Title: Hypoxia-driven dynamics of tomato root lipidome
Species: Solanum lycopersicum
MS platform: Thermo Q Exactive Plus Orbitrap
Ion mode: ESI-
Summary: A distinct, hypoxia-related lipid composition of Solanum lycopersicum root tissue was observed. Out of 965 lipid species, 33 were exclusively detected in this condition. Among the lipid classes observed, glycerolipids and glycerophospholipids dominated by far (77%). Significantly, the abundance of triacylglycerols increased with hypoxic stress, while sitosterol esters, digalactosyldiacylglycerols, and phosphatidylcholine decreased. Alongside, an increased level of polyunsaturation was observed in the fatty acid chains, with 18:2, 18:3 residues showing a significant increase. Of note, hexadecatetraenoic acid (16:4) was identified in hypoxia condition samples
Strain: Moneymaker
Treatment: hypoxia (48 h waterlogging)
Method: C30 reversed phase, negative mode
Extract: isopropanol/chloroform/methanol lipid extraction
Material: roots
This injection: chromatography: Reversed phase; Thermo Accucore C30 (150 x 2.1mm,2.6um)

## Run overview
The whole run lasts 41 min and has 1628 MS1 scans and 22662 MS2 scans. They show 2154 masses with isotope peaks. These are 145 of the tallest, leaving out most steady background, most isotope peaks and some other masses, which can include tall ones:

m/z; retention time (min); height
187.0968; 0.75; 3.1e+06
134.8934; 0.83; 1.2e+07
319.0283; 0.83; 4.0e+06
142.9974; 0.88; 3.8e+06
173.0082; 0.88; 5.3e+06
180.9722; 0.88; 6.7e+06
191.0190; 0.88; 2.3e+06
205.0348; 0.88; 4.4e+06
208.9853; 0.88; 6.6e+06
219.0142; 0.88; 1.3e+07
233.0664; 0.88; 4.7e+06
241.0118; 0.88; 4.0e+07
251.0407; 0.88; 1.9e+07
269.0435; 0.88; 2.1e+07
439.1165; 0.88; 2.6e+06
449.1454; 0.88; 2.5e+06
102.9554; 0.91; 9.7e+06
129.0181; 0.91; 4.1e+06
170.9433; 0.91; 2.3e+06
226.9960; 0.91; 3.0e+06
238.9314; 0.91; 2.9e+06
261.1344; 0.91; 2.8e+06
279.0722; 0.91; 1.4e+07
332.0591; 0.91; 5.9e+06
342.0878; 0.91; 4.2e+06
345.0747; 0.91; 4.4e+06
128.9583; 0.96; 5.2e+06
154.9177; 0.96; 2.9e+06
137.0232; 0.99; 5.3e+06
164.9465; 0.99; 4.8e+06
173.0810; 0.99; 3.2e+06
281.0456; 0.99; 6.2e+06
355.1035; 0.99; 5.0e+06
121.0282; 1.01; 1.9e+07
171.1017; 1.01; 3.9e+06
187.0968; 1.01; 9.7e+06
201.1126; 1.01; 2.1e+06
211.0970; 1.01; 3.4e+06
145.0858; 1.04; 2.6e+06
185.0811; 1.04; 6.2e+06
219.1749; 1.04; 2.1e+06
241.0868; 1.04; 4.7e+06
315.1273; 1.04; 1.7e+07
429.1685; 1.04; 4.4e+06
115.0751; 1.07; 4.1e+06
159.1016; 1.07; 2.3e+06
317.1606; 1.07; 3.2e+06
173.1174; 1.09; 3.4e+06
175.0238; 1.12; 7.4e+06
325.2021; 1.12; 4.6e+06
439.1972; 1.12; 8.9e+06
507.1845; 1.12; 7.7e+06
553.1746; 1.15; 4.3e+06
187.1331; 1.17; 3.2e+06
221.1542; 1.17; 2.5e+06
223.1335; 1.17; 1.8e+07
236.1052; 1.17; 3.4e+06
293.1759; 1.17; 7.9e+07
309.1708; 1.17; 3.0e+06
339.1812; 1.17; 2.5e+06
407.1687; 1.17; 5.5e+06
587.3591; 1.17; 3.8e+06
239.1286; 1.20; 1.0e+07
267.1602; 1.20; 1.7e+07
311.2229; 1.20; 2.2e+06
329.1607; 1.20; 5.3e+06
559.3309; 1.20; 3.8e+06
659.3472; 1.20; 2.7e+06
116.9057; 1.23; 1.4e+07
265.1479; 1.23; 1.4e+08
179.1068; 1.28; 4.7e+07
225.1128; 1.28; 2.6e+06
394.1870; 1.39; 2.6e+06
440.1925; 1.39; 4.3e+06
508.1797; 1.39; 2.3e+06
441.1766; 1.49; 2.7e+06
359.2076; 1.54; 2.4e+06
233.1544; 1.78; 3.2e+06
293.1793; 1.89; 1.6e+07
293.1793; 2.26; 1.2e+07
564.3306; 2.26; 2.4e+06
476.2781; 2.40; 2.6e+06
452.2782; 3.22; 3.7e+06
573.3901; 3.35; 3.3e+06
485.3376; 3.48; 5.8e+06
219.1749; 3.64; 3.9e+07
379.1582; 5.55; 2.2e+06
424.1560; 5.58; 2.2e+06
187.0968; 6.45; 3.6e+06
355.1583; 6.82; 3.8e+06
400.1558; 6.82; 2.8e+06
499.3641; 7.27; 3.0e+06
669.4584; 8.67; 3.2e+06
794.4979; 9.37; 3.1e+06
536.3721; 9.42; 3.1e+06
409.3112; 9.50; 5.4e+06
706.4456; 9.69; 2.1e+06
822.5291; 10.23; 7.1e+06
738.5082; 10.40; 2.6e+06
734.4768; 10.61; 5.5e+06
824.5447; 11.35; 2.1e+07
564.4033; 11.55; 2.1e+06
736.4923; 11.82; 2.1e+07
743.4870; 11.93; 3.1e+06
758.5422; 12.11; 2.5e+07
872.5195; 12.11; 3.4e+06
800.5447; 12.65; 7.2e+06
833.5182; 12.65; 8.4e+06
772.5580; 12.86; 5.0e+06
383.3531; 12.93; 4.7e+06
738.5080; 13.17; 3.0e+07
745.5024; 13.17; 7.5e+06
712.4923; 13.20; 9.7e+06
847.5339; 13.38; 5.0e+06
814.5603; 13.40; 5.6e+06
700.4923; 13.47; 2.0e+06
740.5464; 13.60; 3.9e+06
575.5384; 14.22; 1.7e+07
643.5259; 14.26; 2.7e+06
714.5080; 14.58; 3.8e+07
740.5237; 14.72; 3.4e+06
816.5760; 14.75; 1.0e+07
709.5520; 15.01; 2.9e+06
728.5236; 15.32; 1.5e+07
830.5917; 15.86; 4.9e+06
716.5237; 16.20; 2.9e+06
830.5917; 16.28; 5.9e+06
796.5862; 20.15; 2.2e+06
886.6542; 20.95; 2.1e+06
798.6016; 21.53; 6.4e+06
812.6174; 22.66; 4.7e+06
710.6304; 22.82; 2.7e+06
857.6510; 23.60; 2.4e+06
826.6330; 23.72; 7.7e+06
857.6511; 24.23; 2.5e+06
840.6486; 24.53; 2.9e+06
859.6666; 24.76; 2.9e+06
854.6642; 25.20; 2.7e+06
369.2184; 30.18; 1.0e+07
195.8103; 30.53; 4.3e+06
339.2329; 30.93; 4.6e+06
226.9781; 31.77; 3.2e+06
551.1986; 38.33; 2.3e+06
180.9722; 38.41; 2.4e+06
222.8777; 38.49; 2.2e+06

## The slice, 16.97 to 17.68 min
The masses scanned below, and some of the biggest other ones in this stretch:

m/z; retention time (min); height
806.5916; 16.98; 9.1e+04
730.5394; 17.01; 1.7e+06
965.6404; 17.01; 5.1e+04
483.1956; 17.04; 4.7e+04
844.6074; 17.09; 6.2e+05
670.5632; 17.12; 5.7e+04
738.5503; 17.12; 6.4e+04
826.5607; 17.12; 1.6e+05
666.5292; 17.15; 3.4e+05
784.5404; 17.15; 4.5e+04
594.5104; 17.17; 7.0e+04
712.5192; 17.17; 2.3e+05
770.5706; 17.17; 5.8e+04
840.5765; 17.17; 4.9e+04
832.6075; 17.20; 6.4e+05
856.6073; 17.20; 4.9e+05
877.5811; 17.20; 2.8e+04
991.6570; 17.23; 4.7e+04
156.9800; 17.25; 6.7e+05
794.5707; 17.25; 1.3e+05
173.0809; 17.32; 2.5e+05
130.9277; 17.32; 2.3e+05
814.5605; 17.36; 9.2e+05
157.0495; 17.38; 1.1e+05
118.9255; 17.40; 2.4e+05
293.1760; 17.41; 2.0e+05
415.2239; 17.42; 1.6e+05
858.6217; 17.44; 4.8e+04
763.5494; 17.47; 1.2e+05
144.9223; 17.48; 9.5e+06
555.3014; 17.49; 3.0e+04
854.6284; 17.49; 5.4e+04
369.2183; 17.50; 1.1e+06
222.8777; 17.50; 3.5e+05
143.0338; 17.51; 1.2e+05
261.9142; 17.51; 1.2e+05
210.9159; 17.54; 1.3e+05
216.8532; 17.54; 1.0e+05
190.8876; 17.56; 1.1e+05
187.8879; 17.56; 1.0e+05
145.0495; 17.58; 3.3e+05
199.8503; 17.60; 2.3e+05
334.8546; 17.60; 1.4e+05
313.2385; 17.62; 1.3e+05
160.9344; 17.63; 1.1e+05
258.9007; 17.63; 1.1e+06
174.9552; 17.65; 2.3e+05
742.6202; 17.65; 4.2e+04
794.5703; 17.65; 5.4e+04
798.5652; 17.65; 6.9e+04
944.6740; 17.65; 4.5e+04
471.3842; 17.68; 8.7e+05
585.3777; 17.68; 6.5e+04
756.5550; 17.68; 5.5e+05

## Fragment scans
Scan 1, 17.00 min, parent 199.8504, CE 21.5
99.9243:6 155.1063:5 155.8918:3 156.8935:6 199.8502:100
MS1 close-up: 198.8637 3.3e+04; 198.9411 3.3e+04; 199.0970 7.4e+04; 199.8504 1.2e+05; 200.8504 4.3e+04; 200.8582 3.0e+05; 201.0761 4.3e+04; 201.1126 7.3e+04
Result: Likely inorganic or metal-containing ion. Confidence 0.80.

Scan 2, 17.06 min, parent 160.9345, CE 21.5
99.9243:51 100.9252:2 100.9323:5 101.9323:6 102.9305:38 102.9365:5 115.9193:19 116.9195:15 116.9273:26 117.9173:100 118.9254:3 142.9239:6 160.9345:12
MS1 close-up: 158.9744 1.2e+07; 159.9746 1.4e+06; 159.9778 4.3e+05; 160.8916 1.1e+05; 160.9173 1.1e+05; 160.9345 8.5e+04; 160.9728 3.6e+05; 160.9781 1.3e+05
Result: Likely inorganic or metal-containing ion. Confidence 0.80. The spectrum may be mixed.

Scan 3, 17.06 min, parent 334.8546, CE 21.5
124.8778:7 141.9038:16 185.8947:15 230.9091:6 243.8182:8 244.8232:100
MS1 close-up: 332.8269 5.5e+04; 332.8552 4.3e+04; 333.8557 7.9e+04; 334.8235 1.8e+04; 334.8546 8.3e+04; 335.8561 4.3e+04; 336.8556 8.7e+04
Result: Likely inorganic or metal-containing ion. Confidence 0.80.

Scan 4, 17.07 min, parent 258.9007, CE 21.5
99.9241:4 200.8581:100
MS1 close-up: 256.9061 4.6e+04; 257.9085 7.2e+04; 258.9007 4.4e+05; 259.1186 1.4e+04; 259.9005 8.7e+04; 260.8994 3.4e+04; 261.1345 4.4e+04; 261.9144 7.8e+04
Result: Likely inorganic or metal-containing ion. This scan alone may not settle the call. Confidence 0.78.

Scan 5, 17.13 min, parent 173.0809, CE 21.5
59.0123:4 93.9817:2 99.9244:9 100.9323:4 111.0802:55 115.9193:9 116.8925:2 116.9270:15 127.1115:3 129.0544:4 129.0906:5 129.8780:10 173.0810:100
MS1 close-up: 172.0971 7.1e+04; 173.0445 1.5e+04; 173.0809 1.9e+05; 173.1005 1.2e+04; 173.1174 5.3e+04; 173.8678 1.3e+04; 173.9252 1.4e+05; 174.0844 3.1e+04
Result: Likely inorganic or metal-containing ion. This scan alone may not settle the call. Confidence 0.78.

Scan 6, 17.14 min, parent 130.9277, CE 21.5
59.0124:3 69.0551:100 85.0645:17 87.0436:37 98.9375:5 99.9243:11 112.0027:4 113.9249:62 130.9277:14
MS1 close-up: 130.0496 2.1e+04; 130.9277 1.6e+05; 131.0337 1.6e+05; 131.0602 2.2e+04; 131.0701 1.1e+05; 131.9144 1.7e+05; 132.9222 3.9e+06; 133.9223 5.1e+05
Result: Likely inorganic or metal-containing ion. This scan alone may not settle the call. Confidence 0.78. The spectrum may be mixed.

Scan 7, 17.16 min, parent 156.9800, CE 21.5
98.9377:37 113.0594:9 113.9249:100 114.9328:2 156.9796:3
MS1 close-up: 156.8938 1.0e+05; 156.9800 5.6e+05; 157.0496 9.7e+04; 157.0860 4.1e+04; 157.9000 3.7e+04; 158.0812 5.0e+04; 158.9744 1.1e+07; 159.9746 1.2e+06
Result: Likely inorganic or metal-containing ion. Confidence 0.80.

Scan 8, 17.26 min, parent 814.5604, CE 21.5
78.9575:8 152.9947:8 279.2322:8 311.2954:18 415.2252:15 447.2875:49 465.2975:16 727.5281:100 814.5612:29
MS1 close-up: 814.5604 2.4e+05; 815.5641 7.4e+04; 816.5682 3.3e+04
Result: Likely formula C44H82NO10P ([M-H]-, ion C44H81NO10P-). Confidence 0.99.
Peaks:
- 814.5612 C44H81NO10P- (precursor)
- 727.5281 C41H76O8P- loss of C3H5NO2
- 465.2975 C23H46O7P-
- 447.2875 C23H44O6P-
- 415.2252 C21H36O6P-
- 311.2954 C20H39O2-
- 279.2322 C18H31O2-
- 152.9947 C3H6O5P-

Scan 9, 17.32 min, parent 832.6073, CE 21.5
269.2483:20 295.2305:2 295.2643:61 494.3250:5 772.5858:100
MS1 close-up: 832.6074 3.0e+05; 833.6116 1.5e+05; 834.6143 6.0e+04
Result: Level 3: PC 17:0_19:1 | C44H86NO8P | [M+HCOO]-. Chain lengths come from the fragments; sn-positions and double-bond positions are open.
Peaks:
- 772.5858 C43H83NO8P- loss of C2H4O2
- 494.3250 C24H49NO7P-
- 295.2643 C19H35O2-
- 269.2483 C17H33O2-

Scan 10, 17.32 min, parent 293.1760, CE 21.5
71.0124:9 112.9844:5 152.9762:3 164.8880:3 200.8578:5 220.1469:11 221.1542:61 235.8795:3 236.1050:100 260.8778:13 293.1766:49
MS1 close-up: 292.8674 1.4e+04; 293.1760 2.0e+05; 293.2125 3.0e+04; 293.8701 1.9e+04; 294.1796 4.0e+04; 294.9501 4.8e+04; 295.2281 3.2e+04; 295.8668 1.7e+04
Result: Likely formula C17H26O4 ([M-H]-, ion C17H25O4-). Confidence 0.99.
Peaks:
- 293.1766 C17H25O4- (precursor)
- 236.1050 C13H16O4-•
- 221.1542 C14H21O2- loss of C3H4O2
- 220.1469 C14H20O2-•
Candidates for C17H26O4 [M-H]-, with the chance of each:
- CC(C)(C)C1=CC(O)(CCC(=O)O)C=C(C(C)(C)C)C1=O (0.37)
- CCOC(=O)C1=CC(O)(C(C)(C)C)C(=O)C(C(C)(C)C)=C1 (0.04)
- (3,5-ditert-butyl-4-hydroxyphenyl) 3-hydroxypropanoate, CC(C)(C)c1cc(OC(=O)CCO)cc(C(C)(C)C)c1O (0.04)
- other (0.55)

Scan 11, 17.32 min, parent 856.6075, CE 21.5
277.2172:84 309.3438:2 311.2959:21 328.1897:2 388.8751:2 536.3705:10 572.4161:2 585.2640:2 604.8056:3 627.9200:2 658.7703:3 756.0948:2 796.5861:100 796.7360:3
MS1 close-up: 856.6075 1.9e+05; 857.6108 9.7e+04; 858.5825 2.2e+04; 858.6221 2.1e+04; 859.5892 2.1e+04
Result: Level 3: PC 18:3_20:0 | C46H86NO8P | [M+HCOO]-.
Peaks:
- 796.5861 C45H83NO8P- loss of C2H4O2
- 536.3705 C27H55NO7P-
- 311.2959 C20H39O2-
- 277.2172 C18H29O2-

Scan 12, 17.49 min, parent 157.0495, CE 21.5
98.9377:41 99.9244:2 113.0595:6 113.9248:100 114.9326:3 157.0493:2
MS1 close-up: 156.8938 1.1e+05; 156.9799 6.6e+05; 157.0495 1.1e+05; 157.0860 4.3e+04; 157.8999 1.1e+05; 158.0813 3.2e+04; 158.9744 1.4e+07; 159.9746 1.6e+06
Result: Likely inorganic or metal-containing ion. Confidence 0.80. The spectrum may be mixed.

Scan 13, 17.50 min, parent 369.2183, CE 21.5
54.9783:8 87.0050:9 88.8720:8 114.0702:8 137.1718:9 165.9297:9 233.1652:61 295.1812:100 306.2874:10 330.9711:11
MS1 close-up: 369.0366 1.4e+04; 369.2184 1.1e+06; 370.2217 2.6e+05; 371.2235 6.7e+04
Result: Best ion formula, uncertain: C22H29N2O3-. Confidence 0.51.
Peaks:
- 295.1812 C19H23N2O- loss of C3H6O2
- 233.1652 C14H21N2O-

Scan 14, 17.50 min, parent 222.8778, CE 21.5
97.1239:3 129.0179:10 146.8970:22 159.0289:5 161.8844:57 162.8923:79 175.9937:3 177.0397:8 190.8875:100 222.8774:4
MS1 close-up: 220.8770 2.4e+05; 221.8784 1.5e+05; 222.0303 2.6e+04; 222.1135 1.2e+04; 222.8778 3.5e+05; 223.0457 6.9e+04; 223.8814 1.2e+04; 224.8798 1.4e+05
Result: Likely inorganic or metal-containing ion. Confidence 0.80.

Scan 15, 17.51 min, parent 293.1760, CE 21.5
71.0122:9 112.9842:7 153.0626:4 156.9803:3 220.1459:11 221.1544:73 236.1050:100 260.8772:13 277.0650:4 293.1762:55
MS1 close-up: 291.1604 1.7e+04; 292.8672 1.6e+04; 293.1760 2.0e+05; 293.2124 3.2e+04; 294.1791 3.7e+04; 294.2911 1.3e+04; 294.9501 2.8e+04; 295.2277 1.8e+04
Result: Likely formula C17H26O4 ([M-H]-, ion C17H25O4-). Confidence 0.99.
Peaks:
- 293.1762 C17H25O4- (precursor)
- 236.1050 C13H16O4-•
- 221.1544 C14H21O2- loss of C3H4O2
- 220.1459 C14H20O2-•
Candidates for C17H26O4 [M-H]-, with the chance of each:
- CC(C)(C)C1=CC(O)(CCC(=O)O)C=C(C(C)(C)C)C1=O (0.37)
- CCOC(=O)C1=CC(O)(C(C)(C)C)C(=O)C(C(C)(C)C)=C1 (0.04)
- (3,5-ditert-butyl-4-hydroxyphenyl) 3-hydroxypropanoate, CC(C)(C)c1cc(OC(=O)CCO)cc(C(C)(C)C)c1O (0.04)
- other (0.55)

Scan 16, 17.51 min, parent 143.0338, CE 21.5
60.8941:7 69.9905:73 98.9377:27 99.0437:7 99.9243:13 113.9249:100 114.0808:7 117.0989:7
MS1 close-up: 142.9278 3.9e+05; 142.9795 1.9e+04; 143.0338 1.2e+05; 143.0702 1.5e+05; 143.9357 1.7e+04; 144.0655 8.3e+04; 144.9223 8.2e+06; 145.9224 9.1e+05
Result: Likely inorganic or metal-containing ion. This scan alone may not settle the call. Confidence 0.78. The spectrum may be mixed.

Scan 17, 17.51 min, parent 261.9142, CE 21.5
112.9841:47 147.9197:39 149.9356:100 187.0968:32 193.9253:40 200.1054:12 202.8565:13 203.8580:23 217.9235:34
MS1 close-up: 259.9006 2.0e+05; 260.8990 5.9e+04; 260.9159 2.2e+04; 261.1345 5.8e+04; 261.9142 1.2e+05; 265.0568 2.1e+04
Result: Likely inorganic or metal-containing ion. Confidence 0.80.

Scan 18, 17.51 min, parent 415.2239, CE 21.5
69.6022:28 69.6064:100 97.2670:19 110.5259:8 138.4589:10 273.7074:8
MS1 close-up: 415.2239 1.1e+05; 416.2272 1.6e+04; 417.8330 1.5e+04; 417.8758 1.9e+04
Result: Best ion formula, uncertain: C23H31N2O5-. This scan alone may not settle the call. Some main peaks are unassigned, so the spectrum may be mixed.

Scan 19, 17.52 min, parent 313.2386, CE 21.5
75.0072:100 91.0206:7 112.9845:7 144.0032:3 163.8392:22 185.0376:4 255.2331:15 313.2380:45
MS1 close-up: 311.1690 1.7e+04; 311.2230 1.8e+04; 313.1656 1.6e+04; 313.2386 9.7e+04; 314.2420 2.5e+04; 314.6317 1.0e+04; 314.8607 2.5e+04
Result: Likely formula C18H34O4 ([M-H]-, ion C18H33O4-). Some main peaks are unassigned, so the spectrum may be mixed.

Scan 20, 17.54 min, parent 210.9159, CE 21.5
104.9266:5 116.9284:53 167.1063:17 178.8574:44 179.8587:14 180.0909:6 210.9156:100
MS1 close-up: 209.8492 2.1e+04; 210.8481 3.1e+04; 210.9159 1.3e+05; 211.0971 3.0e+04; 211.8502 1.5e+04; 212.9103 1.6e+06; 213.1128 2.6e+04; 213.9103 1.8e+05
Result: Likely inorganic or metal-containing ion. Confidence 0.80.

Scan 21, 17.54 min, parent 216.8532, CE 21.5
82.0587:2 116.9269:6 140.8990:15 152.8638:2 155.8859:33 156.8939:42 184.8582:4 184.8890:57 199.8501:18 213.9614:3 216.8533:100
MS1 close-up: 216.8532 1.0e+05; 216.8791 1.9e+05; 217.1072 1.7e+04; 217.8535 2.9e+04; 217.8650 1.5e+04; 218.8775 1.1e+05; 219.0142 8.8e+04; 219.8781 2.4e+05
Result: Likely inorganic or metal-containing ion. Confidence 0.80. The spectrum may be mixed.

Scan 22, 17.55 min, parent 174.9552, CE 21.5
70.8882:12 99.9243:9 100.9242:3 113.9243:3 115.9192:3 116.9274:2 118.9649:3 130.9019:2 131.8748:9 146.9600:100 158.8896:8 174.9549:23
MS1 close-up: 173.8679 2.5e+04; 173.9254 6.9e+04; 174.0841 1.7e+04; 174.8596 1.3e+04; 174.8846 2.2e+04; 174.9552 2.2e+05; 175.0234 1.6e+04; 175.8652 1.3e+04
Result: Likely inorganic or metal-containing ion. This scan alone may not settle the call. Confidence 0.78.

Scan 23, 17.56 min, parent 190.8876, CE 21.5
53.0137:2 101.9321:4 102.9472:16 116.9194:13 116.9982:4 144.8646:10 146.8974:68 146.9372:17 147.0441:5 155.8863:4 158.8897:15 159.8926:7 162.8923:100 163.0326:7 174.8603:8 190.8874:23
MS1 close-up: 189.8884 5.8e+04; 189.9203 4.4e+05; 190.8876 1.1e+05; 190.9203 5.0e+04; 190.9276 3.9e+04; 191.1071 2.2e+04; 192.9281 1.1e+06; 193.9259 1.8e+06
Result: Likely inorganic or metal-containing ion. Confidence 0.80. The spectrum may be mixed.

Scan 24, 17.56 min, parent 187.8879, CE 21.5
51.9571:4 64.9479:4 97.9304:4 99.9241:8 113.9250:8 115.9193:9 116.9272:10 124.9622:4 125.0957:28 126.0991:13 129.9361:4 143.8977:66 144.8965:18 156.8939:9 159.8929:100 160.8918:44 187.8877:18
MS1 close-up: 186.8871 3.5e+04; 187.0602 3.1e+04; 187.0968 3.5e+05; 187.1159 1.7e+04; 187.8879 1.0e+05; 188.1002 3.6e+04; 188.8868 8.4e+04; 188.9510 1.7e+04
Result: Likely inorganic or metal-containing ion. Confidence 0.80.

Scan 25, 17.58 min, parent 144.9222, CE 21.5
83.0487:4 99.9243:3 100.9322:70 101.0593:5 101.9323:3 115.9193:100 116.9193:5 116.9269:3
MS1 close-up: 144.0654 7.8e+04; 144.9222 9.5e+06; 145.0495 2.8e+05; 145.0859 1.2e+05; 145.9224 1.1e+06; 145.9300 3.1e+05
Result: Likely inorganic or metal-containing ion. Confidence 0.80.

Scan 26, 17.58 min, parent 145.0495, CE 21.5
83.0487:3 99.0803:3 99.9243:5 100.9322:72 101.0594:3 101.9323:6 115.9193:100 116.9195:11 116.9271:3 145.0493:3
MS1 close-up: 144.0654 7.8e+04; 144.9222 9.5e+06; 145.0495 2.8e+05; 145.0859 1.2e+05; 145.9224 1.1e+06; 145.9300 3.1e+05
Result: Likely inorganic or metal-containing ion. Confidence 0.80. The spectrum may be mixed.

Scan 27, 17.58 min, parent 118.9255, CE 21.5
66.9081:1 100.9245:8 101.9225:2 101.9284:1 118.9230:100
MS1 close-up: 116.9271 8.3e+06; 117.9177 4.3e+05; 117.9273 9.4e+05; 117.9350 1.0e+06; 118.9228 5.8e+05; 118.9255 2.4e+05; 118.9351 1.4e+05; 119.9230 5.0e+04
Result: Likely inorganic or metal-containing ion. This scan alone may not settle the call. Confidence 0.78.

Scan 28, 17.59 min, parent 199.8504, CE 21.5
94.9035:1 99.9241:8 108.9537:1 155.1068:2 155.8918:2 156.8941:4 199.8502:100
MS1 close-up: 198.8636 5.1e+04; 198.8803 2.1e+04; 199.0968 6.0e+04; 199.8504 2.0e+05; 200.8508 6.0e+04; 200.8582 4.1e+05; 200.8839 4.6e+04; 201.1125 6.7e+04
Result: Likely inorganic or metal-containing ion. Confidence 0.80.

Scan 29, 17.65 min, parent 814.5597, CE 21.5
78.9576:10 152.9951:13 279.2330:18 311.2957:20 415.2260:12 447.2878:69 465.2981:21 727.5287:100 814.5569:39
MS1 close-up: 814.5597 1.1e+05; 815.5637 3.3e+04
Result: Likely formula C44H82NO10P ([M-H]-, ion C44H81NO10P-). Confidence 0.99. Class: Glycerophospholipids.
Peaks:
- 814.5569 C44H81NO10P- (precursor)
- 727.5287 C41H76O8P- loss of C3H5NO2
- 465.2981 C23H46O7P-
- 447.2878 C23H44O6P-
- 415.2260 C21H36O6P-
- 311.2957 C20H39O2-
- 279.2330 C18H31O2-
- 152.9951 C3H6O5P-

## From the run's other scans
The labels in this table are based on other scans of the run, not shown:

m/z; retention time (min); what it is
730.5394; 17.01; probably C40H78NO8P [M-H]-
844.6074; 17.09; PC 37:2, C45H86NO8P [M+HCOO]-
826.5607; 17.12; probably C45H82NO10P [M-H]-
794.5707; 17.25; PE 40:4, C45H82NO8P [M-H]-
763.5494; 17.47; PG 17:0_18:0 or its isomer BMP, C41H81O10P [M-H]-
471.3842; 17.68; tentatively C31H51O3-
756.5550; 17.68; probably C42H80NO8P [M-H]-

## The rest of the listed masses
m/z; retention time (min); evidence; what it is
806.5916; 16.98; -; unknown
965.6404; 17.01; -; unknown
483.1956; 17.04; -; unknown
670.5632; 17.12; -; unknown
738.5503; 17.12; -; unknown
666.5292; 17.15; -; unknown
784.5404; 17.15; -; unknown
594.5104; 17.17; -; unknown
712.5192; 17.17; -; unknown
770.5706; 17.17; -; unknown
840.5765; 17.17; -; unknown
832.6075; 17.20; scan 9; PC 17:0_19:1, C44H86NO8P [M+HCOO]-
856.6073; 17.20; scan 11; PC 18:3_20:0, C46H86NO8P [M+HCOO]-
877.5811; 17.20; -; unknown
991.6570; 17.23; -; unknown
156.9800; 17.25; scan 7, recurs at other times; probably an inorganic or metal-containing ion (perhaps background, or a peak's tail)
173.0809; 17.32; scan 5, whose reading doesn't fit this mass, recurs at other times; unknown (perhaps background, or a peak's tail)
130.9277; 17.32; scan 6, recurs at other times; probably an inorganic or metal-containing ion (perhaps background, or a peak's tail)
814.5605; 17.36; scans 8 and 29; probably C44H82NO10P [M-H]-
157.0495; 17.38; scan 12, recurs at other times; probably an inorganic or metal-containing ion (perhaps background, or a peak's tail)
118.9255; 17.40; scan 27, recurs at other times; probably an inorganic or metal-containing ion (perhaps background, or a peak's tail)
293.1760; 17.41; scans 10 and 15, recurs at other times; probably C17H26O4 [M-H]- (perhaps background, or a peak's tail)
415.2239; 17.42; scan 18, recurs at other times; tentatively C23H31N2O5- (the spectrum may be mixed) (perhaps background, or a peak's tail)
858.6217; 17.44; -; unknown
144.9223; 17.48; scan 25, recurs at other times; probably an inorganic or metal-containing ion (perhaps background, or a peak's tail)
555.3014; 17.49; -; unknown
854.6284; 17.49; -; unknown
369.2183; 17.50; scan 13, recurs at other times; tentatively C22H29N2O3- (perhaps background, or a peak's tail)
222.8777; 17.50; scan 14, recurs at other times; probably an inorganic or metal-containing ion (perhaps background, or a peak's tail)
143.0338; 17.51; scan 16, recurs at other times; probably an inorganic or metal-containing ion (perhaps background, or a peak's tail)
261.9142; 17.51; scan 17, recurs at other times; probably an inorganic or metal-containing ion (perhaps background, or a peak's tail)
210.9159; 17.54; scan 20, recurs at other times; probably an inorganic or metal-containing ion (perhaps background, or a peak's tail)
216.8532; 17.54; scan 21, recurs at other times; probably an inorganic or metal-containing ion (perhaps background, or a peak's tail)
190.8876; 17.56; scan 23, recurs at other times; probably an inorganic or metal-containing ion (perhaps background, or a peak's tail)
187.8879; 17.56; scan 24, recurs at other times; probably an inorganic or metal-containing ion (perhaps background, or a peak's tail)
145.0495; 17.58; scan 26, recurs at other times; probably an inorganic or metal-containing ion (perhaps background, or a peak's tail)
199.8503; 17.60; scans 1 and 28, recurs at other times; probably an inorganic or metal-containing ion (perhaps background, or a peak's tail)
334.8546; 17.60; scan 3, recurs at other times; probably an inorganic or metal-containing ion (perhaps background, or a peak's tail)
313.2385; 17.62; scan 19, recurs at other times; probably C18H34O4 [M-H]- (the spectrum may be mixed) (perhaps background, or a peak's tail)
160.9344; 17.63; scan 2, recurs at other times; probably an inorganic or metal-containing ion (perhaps background, or a peak's tail)
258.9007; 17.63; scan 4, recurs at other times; probably an inorganic or metal-containing ion (perhaps background, or a peak's tail)
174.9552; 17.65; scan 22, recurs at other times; probably an inorganic or metal-containing ion (perhaps background, or a peak's tail)
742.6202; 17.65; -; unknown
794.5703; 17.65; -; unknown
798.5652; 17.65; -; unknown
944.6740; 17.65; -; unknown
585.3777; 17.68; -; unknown